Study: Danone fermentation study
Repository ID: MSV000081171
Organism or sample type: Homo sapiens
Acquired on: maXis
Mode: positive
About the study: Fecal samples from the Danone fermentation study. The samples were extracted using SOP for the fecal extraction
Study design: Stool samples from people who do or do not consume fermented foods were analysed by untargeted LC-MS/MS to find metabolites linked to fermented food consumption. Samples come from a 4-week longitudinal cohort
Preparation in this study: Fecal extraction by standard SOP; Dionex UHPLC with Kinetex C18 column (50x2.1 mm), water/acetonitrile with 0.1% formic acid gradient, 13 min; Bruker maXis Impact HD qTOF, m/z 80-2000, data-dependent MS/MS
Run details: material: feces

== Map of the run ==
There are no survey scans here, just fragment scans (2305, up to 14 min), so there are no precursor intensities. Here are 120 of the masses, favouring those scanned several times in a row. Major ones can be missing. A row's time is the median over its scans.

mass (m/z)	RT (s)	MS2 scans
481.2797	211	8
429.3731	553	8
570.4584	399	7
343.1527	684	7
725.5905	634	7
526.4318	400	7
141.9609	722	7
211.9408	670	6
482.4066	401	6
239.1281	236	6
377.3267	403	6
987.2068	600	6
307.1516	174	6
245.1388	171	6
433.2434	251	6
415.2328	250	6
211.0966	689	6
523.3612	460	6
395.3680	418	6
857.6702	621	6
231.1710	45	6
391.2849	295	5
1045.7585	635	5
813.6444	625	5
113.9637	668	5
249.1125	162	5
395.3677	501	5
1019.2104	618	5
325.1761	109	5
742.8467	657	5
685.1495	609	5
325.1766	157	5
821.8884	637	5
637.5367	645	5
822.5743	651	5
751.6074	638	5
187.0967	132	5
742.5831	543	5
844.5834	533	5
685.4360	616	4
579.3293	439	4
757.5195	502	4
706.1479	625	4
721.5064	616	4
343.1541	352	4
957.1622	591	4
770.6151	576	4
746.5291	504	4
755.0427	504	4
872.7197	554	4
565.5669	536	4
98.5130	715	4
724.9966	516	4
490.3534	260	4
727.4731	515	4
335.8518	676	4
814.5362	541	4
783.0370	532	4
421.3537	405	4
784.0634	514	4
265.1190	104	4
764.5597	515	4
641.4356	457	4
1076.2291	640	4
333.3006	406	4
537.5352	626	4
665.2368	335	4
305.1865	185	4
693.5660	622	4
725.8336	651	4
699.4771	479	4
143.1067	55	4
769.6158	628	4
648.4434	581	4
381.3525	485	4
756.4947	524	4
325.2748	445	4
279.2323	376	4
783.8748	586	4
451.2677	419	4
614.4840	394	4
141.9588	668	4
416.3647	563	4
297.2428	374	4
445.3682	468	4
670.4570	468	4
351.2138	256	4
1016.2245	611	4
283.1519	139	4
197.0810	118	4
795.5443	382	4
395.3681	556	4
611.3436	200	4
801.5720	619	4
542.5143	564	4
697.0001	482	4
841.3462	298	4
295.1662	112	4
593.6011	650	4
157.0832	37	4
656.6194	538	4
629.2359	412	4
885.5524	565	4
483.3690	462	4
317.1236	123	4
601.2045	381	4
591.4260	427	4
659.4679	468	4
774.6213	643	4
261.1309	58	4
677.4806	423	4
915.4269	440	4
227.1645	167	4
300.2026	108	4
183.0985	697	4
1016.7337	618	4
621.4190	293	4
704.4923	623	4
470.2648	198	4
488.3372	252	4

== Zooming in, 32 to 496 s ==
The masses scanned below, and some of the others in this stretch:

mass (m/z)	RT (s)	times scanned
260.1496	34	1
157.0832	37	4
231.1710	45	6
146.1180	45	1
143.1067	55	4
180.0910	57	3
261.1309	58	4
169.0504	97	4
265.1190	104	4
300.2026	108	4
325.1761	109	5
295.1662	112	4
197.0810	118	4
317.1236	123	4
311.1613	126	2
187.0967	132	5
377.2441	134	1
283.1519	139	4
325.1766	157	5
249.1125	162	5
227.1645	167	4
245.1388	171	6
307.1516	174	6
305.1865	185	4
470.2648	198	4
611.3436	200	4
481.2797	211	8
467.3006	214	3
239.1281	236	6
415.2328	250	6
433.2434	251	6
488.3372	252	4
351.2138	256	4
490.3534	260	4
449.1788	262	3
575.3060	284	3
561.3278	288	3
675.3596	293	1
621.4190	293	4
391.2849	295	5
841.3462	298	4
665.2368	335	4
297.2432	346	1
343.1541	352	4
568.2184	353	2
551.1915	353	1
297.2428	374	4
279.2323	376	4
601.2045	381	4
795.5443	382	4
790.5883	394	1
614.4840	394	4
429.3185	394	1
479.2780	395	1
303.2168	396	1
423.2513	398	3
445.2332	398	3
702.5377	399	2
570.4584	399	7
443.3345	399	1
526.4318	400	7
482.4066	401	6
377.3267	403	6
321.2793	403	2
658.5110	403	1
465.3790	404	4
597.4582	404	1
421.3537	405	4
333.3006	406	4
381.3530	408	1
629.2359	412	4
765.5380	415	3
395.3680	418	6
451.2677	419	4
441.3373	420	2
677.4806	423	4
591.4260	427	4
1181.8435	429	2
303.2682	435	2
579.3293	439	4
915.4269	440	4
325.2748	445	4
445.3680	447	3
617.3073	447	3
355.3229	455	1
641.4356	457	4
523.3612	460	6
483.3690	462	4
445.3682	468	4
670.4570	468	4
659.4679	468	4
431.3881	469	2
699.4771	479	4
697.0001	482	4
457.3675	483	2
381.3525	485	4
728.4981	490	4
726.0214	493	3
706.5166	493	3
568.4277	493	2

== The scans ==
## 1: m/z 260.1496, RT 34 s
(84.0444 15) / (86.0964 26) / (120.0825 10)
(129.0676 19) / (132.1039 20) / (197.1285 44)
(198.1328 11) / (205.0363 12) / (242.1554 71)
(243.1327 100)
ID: Composition C12H22NO5+; not identified further. Much of the strong signal is not assigned to this ion.

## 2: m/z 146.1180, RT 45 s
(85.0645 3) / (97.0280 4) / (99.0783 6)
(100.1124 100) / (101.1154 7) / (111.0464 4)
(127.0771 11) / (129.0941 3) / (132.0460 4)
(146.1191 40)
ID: Candidate ion formulas, none certain: C7H16NO2+, score 0.62. Top candidate: [M+H]+ of C7H15NO2. Mass differences fit CH2O2 to 100.1124. Small ions: 100.1124 C6H14N+.

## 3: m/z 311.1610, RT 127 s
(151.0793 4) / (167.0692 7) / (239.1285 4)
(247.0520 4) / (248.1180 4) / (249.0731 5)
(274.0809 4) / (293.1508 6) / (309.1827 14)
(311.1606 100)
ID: Mass differences fit H2O to 293.1508.

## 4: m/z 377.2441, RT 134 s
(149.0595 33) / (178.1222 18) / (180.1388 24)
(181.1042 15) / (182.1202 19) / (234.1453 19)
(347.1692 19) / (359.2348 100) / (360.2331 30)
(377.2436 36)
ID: Likely formula C21H32N2O4 ([M+H]+, ion C21H33N2O4+).

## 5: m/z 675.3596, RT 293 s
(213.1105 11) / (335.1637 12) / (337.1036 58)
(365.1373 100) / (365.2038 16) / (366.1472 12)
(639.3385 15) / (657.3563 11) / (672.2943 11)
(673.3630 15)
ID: Mass differences fit 2 H2O to 639.3385.

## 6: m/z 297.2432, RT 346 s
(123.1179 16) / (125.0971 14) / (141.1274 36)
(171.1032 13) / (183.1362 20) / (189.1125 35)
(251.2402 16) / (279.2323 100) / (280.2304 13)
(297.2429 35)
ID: Composition C18H33O3+; not identified further.
Peaks:
m/z 123.1179 C9H15+
m/z 125.0971 C8H13O+
m/z 141.1274 C9H17O+
m/z 279.2323 C18H31O2+ loss of H2O
m/z 297.2429 C18H33O3+ (precursor)

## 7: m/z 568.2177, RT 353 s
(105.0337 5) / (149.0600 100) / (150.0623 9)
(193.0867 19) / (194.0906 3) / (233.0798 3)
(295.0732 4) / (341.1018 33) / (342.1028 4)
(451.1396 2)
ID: Likely formula C30H30O10 ([M+NH4]+, ion C30H34NO10+).
Possible structures for C30H30O10 [M+NH4]+ (probability):
O=C(OCCOCCOC(=O)c1ccccc1C(=O)OCCOCCOC(=O)c1ccccc1)c1ccccc1 (in silico) 0.15
O=C(OCCOCCOC(=O)c1ccc(C(=O)OCCOCCOC(=O)c2ccccc2)cc1)c1ccccc1 (in silico) 0.06
other 0.79
Peaks:
m/z 105.0337 C7H5O+
m/z 149.0600 C9H9O2+
m/z 193.0867 C11H13O3+
m/z 341.1018 C19H17O6+

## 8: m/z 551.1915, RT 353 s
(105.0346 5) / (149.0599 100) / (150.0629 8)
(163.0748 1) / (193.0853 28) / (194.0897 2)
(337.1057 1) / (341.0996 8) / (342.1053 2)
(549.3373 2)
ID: Comes out with scan 7, and the two masses fit one molecule, C30H30O10, as [M+NH4]+ there and [M+H]+ here. So this ion is probably C30H31O10+.
Possible structures for C30H30O10 [M+H]+ (probability):
O=C(OCCOCCOC(=O)c1ccccc1C(=O)OCCOCCOC(=O)c1ccccc1)c1ccccc1 (in silico) 0.22
other 0.78
Peaks:
m/z 149.0599 C9H9O2+
m/z 193.0853 C11H13O3+

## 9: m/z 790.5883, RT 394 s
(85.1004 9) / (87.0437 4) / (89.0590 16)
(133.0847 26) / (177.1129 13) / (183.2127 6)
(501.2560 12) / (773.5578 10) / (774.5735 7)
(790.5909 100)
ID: Best ion formula, uncertain: C39H84NO14+. A better scan would help confirm this.

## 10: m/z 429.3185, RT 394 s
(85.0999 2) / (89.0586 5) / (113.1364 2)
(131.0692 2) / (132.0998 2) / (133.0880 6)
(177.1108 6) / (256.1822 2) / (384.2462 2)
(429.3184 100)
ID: Best ion formula, uncertain: C22H46NaO6+. A better scan would help confirm this.

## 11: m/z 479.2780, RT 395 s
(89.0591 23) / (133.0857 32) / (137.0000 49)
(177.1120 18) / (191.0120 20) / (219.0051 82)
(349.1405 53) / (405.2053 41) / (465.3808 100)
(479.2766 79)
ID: Small ions: 89.0591 C4H9O2+.

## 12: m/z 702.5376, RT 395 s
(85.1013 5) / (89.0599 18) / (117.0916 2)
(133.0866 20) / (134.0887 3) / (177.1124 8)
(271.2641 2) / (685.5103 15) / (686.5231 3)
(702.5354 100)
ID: [M+NH4]+ of C35H72O12; a weak lead is CCCCCCCCCCCCCOCCOCCOCCOCCOCCOCCOCCOCCOCCOCCOCCO or something close to it.
Possible structures for C35H72O12 [M+NH4]+ (probability):
CCCCCCCCCCCCCOCCOCCOCCOCCOCCOCCOCCOCCOCCOCCOCCO 0.41
CC(C)CCCCCCCCCCOCCOCCOCCOCCOCCOCCOCCOCCOCCOCCOCCO 0.07
other 0.52
Peaks:
m/z 85.1013 C6H13+
m/z 89.0599 C4H9O2+
m/z 117.0916 C6H13O2+
m/z 133.0866 C6H13O3+
m/z 177.1124 C8H17O4+
m/z 271.2641 C17H35O2+
m/z 685.5103 C35H73O12+ loss of NH3
m/z 702.5354 C35H76NO12+ (precursor)

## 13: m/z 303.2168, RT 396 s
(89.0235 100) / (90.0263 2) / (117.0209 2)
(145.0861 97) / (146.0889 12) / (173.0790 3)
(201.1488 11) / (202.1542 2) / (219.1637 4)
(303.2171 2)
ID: [M+H]+ of C16H30O5, probably dibutyl 2-butoxybutanedioate, CCCCOC(=O)CC(OCCCC)C(=O)OCCCC.
Possible structures for C16H30O5 [M+H]+ (probability):
dibutyl 2-butoxybutanedioate, CCCCOC(=O)CC(OCCCC)C(=O)OCCCC 0.72
bis(2-methylpropyl) 2-(2-methylpropoxy)butanedioate, CC(C)COC(=O)CC(OCC(C)C)C(=O)OCC(C)C 0.03
other 0.25
Peaks:
m/z 89.0235 C3H5O3+
m/z 145.0861 C7H13O3+
m/z 201.1488 C11H21O3+

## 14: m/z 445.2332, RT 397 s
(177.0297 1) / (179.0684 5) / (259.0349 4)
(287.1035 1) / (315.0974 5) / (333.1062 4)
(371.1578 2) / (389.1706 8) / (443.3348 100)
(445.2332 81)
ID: Best ion formula, uncertain: C20H39NaO7P+.

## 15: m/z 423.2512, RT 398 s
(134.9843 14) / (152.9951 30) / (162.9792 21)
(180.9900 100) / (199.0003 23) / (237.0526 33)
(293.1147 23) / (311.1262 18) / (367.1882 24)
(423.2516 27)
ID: [M+H]+ of C20H39O7P, probably dibutyl 2-dibutoxyphosphorylbutanedioate, CCCCOC(=O)CC(C(=O)OCCCC)P(=O)(OCCCC)OCCCC.
Possible structures for C20H39O7P [M+H]+ (probability):
dibutyl 2-dibutoxyphosphorylbutanedioate, CCCCOC(=O)CC(C(=O)OCCCC)P(=O)(OCCCC)OCCCC 0.76
other 0.24
Peaks:
m/z 134.9843 C3H4O4P+
m/z 152.9951 C3H6O5P+
m/z 162.9792 C4H4O5P+
m/z 180.9900 C4H6O6P+
m/z 199.0003 C4H8O7P+
m/z 237.0526 C8H14O6P+
m/z 293.1147 C12H22O6P+
m/z 311.1262 C12H24O7P+
m/z 367.1882 C16H32O7P+ loss of C4H8
m/z 423.2516 C20H40O7P+ (precursor)

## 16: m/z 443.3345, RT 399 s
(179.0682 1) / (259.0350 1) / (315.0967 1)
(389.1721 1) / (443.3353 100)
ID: Composition C23H48NaO6+; not identified further. Another ion of the same compound would help confirm this.

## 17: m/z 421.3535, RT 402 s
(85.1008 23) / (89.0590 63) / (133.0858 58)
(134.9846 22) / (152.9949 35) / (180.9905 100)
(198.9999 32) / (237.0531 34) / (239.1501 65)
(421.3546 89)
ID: Likely formula C23H48O6 ([M+H]+, ion C23H49O6+).

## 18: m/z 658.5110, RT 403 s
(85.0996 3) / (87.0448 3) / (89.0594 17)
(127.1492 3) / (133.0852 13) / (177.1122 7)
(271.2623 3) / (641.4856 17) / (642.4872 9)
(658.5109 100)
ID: [M+NH4]+ of C33H68O11; a weak lead is C13-Alcohol-10-ethoxylate, CCCCCCCCCCCCCOCCOCCOCCOCCOCCOCCOCCOCCOCCOCCO or something close to it.
Possible structures for C33H68O11 [M+NH4]+ (probability):
C13-Alcohol-10-ethoxylate, CCCCCCCCCCCCCOCCOCCOCCOCCOCCOCCOCCOCCOCCOCCO 0.40
CC(C)CCCCCCCCCCOCCOCCOCCOCCOCCOCCOCCOCCOCCOCCO 0.07
other 0.53
Peaks:
m/z 87.0448 C4H7O2+
m/z 89.0594 C4H9O2+
m/z 127.1492 C9H19+
m/z 133.0852 C6H13O3+
m/z 177.1122 C8H17O4+
m/z 271.2623 C17H35O2+
m/z 641.4856 C33H69O11+ loss of NH3
m/z 658.5109 C33H72NO11+ (precursor)

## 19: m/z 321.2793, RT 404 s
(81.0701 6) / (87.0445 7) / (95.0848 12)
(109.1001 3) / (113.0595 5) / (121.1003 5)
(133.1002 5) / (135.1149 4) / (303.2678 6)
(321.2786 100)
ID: A weak lead: FA 21:3, C21H36O2, [M+H]+.
Peaks:
m/z 81.0701 C6H9+
m/z 87.0445 C4H7O2+
m/z 95.0848 C7H11+
m/z 113.0595 C6H9O2+
m/z 303.2678 C21H35O+ loss of H2O
m/z 321.2786 C21H37O2+ (precursor)

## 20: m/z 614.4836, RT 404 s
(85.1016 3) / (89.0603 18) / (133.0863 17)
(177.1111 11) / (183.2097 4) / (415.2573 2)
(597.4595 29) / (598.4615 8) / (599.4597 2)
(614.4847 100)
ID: [M+NH4]+ of C31H64O10; a weak lead is CCCCCCCCCCCCCOCCOCCOCCOCCOCCOCCOCCOCCOCCO or something close to it. Likely class: Organooxygen compounds.
Possible structures for C31H64O10 [M+NH4]+ (probability):
CCCCCCCCCCCCCOCCOCCOCCOCCOCCOCCOCCOCCOCCO 0.37
CC(C)CCCCCCCCCCOCCOCCOCCOCCOCCOCCOCCOCCOCCO 0.06
CCCCCCCCCCC(C)COCCOCCOCCOCCOCCOCCOCCOCCOCCO 0.04
other 0.53
Peaks:
m/z 85.1016 C6H13+
m/z 89.0603 C4H9O2+
m/z 133.0863 C6H13O3+
m/z 597.4595 C31H65O10+ loss of NH3
m/z 614.4847 C31H68NO10+ (precursor)

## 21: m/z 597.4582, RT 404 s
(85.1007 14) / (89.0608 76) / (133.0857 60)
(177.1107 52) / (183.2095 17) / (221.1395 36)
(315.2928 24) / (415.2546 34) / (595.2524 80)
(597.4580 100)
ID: Best ion formula, uncertain: C31H65O10+.
Possible structures for C31H64O10 [M+H]+ (probability):
CCCCCCCCCCCCCOCCOCCOCCOCCOCCOCCOCCOCCOCCO 0.26
other 0.74
Peaks:
m/z 85.1007 C6H13+
m/z 89.0608 C4H9O2+
m/z 133.0857 C6H13O3+
m/z 221.1395 C10H21O5+
m/z 415.2546 C18H39O10+
m/z 597.4580 C31H65O10+ (precursor)

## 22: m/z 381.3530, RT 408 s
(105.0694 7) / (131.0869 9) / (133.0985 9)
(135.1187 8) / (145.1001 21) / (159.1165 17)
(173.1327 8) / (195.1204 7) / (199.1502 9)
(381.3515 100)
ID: Best ion formula, uncertain: C28H45+. A better scan would help confirm this.

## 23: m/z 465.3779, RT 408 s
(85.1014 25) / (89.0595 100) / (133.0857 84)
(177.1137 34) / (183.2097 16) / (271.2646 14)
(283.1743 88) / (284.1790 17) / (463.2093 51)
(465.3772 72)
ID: Likely formula C25H52O7 ([M+H]+, ion C25H53O7+). A better scan would help confirm this.
Possible structures for C25H52O7 [M+H]+ (probability):
CCCCCCCCCCCCCOCCOCCOCCOCCOCCOCCO 0.27
CC(C)CCCCCCCCCCOCCOCCOCCOCCOCCOCCO 0.04
other 0.69
Peaks:
m/z 85.1014 C6H13+
m/z 271.2646 C17H35O2+
m/z 283.1743 C12H27O7+
m/z 465.3772 C25H53O7+ (precursor)

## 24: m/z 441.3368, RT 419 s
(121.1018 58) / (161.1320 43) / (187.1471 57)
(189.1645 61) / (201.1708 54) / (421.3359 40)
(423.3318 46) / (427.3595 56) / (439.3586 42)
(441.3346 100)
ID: Composition C29H45O3+; not identified further.

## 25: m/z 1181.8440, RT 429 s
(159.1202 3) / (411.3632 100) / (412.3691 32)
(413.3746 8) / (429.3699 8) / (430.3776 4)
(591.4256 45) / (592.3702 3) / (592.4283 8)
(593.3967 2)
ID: Composition C70H117O14+; not identified further.
Peaks:
m/z 411.3632 C29H47O+

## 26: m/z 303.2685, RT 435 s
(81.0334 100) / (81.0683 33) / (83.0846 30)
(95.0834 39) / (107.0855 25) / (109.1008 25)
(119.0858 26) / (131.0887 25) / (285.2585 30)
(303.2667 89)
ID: Composition C21H35O+; not identified further.
Peaks:
m/z 81.0334 C5H5O+
m/z 107.0855 C8H11+
m/z 109.1008 C8H13+
m/z 119.0858 C9H11+
m/z 285.2585 C21H33+ loss of H2O
m/z 303.2667 C21H35O+ (precursor)

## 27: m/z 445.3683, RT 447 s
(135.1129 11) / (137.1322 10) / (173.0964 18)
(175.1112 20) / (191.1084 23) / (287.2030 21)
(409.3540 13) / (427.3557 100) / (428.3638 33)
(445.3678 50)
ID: Composition C29H49O3+; not identified further.
Possible structures for C29H48O3 [M+H]+ (probability):
CCC(CCC(C)C1CCC2C1(C)CCC1C23C=CC2(CC(O)CCC12C)OO3)C(C)C 0.15
CCC(CCC(C)C1CCC2C3=C(CCC21C)C1(C)CCC(O)CC12OC2C3O)C(C)C 0.09
CC(C)C(C)C(C)CC(C)C1CCC2C1(C)CCC1C23C=CC2(CC(O)CCC12C)OO3 0.03
other 0.73
Peaks:
m/z 137.1322 C10H17+
m/z 173.0964 C12H13O+
m/z 175.1112 C12H15O+
m/z 427.3557 C29H47O2+ loss of H2O
m/z 428.3638 C29H48O2+•
m/z 445.3678 C29H49O3+ (precursor)

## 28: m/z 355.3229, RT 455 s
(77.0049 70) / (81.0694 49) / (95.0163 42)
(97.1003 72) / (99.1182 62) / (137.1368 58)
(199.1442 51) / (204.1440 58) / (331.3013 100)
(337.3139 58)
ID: Mass differences fit H2O to 337.3139. Small ions: 81.0694 C6H9+.

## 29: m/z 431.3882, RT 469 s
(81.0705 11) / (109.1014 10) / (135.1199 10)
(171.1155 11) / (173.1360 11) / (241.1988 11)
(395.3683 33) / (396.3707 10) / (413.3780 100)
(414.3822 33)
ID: Composition C29H51O2+; not identified further.
Peaks:
m/z 81.0705 C6H9+
m/z 109.1014 C8H13+
m/z 395.3683 C29H47+ loss of 2 H2O
m/z 413.3780 C29H49O+ loss of H2O

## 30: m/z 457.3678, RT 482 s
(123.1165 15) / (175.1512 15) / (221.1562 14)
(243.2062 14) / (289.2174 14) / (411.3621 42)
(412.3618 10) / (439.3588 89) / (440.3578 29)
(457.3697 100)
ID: Composition C30H49O3+; not identified further.
Peaks:
m/z 123.1165 C9H15+
m/z 289.2174 C19H29O2+
m/z 411.3621 C29H47O+ loss of CH2O2
m/z 439.3588 C30H47O2+ loss of H2O
m/z 457.3697 C30H49O3+ (precursor)

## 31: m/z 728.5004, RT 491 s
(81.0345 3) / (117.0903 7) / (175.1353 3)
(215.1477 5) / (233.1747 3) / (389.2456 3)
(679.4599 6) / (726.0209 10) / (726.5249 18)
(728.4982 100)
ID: Small ions: 81.0345 C5H5O+.

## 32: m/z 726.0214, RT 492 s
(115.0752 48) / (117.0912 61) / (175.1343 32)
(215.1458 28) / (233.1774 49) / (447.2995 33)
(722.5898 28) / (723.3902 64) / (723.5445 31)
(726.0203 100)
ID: No confident match or formula.

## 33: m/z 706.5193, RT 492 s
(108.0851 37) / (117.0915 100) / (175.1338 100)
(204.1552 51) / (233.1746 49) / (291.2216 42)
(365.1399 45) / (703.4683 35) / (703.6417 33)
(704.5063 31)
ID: Small ions: 117.0915 C6H13O2+.

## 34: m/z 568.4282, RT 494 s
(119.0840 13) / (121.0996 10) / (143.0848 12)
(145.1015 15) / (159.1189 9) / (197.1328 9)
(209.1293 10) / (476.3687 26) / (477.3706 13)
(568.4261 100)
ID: Small ions: 145.1015 C11H13+.

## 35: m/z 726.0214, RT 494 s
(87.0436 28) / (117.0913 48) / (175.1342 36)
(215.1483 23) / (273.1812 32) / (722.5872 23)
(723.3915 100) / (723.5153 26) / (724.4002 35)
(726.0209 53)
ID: Small ions: 117.0913 C6H13O2+, 87.0436 C4H7O2+.

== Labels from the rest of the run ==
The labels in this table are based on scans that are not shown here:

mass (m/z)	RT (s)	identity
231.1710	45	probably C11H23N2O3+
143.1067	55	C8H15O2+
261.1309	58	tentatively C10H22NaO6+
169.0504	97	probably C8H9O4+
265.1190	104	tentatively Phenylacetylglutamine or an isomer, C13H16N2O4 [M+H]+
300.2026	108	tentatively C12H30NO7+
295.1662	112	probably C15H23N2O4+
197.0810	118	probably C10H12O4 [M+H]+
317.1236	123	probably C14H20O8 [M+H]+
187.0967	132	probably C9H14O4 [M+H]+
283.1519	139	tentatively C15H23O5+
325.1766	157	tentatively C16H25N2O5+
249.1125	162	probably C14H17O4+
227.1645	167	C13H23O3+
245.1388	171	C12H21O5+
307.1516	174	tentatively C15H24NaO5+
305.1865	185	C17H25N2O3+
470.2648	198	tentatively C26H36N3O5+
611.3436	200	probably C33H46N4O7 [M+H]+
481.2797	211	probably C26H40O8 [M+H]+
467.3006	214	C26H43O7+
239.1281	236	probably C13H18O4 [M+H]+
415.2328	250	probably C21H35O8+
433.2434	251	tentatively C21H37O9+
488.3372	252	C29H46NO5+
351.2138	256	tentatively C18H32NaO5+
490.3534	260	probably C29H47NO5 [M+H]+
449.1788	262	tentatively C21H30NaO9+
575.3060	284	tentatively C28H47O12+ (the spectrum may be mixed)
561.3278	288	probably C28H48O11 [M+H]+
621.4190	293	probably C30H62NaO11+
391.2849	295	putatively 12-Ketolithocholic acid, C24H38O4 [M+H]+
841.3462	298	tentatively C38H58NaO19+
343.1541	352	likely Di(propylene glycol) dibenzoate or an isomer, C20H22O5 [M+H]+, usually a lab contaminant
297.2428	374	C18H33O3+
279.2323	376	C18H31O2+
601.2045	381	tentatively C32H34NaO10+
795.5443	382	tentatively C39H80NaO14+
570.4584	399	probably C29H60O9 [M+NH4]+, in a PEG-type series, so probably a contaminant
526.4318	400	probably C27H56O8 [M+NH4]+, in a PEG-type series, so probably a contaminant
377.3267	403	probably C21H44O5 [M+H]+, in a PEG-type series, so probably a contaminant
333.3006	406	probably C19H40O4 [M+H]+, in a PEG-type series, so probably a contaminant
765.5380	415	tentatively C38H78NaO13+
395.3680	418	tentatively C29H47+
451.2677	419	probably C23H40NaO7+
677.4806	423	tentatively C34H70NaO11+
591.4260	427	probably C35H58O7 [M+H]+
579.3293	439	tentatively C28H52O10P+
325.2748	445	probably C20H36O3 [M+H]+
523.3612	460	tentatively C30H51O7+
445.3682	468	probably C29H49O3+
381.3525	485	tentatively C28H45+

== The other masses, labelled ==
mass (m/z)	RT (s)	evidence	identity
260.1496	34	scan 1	probably C12H22NO5+ (the spectrum may be mixed)
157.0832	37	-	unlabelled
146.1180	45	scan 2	unlabelled
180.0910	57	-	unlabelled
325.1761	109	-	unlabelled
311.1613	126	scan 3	unlabelled
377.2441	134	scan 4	probably C21H32N2O4 [M+H]+
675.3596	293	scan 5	unlabelled
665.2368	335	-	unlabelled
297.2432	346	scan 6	C18H33O3+
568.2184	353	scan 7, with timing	probably [M+NH4]+ of the molecule that gives 551.1915 (C30H30O10)
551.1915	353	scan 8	probably C30H30O10 [M+H]+
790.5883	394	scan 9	tentatively C39H84NO14+, in a PEG-type series, so probably a contaminant
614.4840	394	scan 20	tentatively CCCCCCCCCCCCCOCCOCCOCCOCCOCCOCCOCCOCCOCCO or an isomer, C31H64O10 [M+NH4]+, usually a lab contaminant
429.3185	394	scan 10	tentatively C22H46NaO6+
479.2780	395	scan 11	unlabelled
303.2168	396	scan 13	likely dibutyl 2-butoxybutanedioate, C16H30O5 [M+H]+, usually a lab contaminant
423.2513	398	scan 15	likely dibutyl 2-dibutoxyphosphorylbutanedioate, C20H39O7P [M+H]+, usually a lab contaminant
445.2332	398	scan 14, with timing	probably [M+Na]+ of the molecule that gives 423.2513 (likely dibutyl 2-dibutoxyphosphorylbutanedioate), usually a lab contaminant
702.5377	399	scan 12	tentatively CCCCCCCCCCCCCOCCOCCOCCOCCOCCOCCOCCOCCOCCOCCOCCO or an isomer, C35H72O12 [M+NH4]+, usually a lab contaminant
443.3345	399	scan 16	probably C23H48NaO6+
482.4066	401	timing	probably [M+NH4]+ of the molecule that gives 465.3790 (C25H52O7), in a PEG-type series, so probably a contaminant
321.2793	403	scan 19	tentatively FA 21:3, C21H36O2 [M+H]+
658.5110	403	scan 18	tentatively C13-Alcohol-10-ethoxylate or an isomer, C33H68O11 [M+NH4]+, usually a lab contaminant
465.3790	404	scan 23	probably C25H52O7 [M+H]+, in a PEG-type series, so probably a contaminant
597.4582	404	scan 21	tentatively C31H65O10+
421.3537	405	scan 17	probably C23H48O6 [M+H]+, in a PEG-type series, so probably a contaminant
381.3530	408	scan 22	tentatively C28H45+
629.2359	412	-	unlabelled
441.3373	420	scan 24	probably C29H45O3+
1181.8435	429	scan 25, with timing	probably [2M+H]+ of the molecule that gives 591.4260 (C35H58O7)
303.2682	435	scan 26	C21H35O+
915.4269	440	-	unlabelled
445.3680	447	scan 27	C29H49O3+
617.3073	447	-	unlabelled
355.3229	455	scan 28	unlabelled
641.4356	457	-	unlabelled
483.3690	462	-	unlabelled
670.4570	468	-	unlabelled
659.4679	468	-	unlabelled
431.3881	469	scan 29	C29H51O2+
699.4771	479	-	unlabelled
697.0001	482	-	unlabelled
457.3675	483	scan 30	C30H49O3+
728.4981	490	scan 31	unlabelled
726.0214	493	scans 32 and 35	unlabelled
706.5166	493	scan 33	unlabelled
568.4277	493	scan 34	unlabelled

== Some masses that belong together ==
- At 353 s, 2 masses probably come from one molecule, C30H30O10: 551.1915 [M+H]+ and 568.2184 [M+NH4]+.
- At 398 s, 2 masses probably come from one molecule, likely dibutyl 2-dibutoxyphosphorylbutanedioate (C20H39O7P), usually a lab contaminant: 423.2513 [M+H]+ and 445.2332 [M+Na]+.
- At 404 s, 2 masses probably come from one molecule, C25H52O7, in a PEG-type series, so probably a contaminant: 465.3790 [M+H]+ and 482.4066 [M+NH4]+.
- At 427 s, 2 masses probably come from one molecule, C35H58O7: 591.4260 [M+H]+ and 1181.8435 [2M+H]+.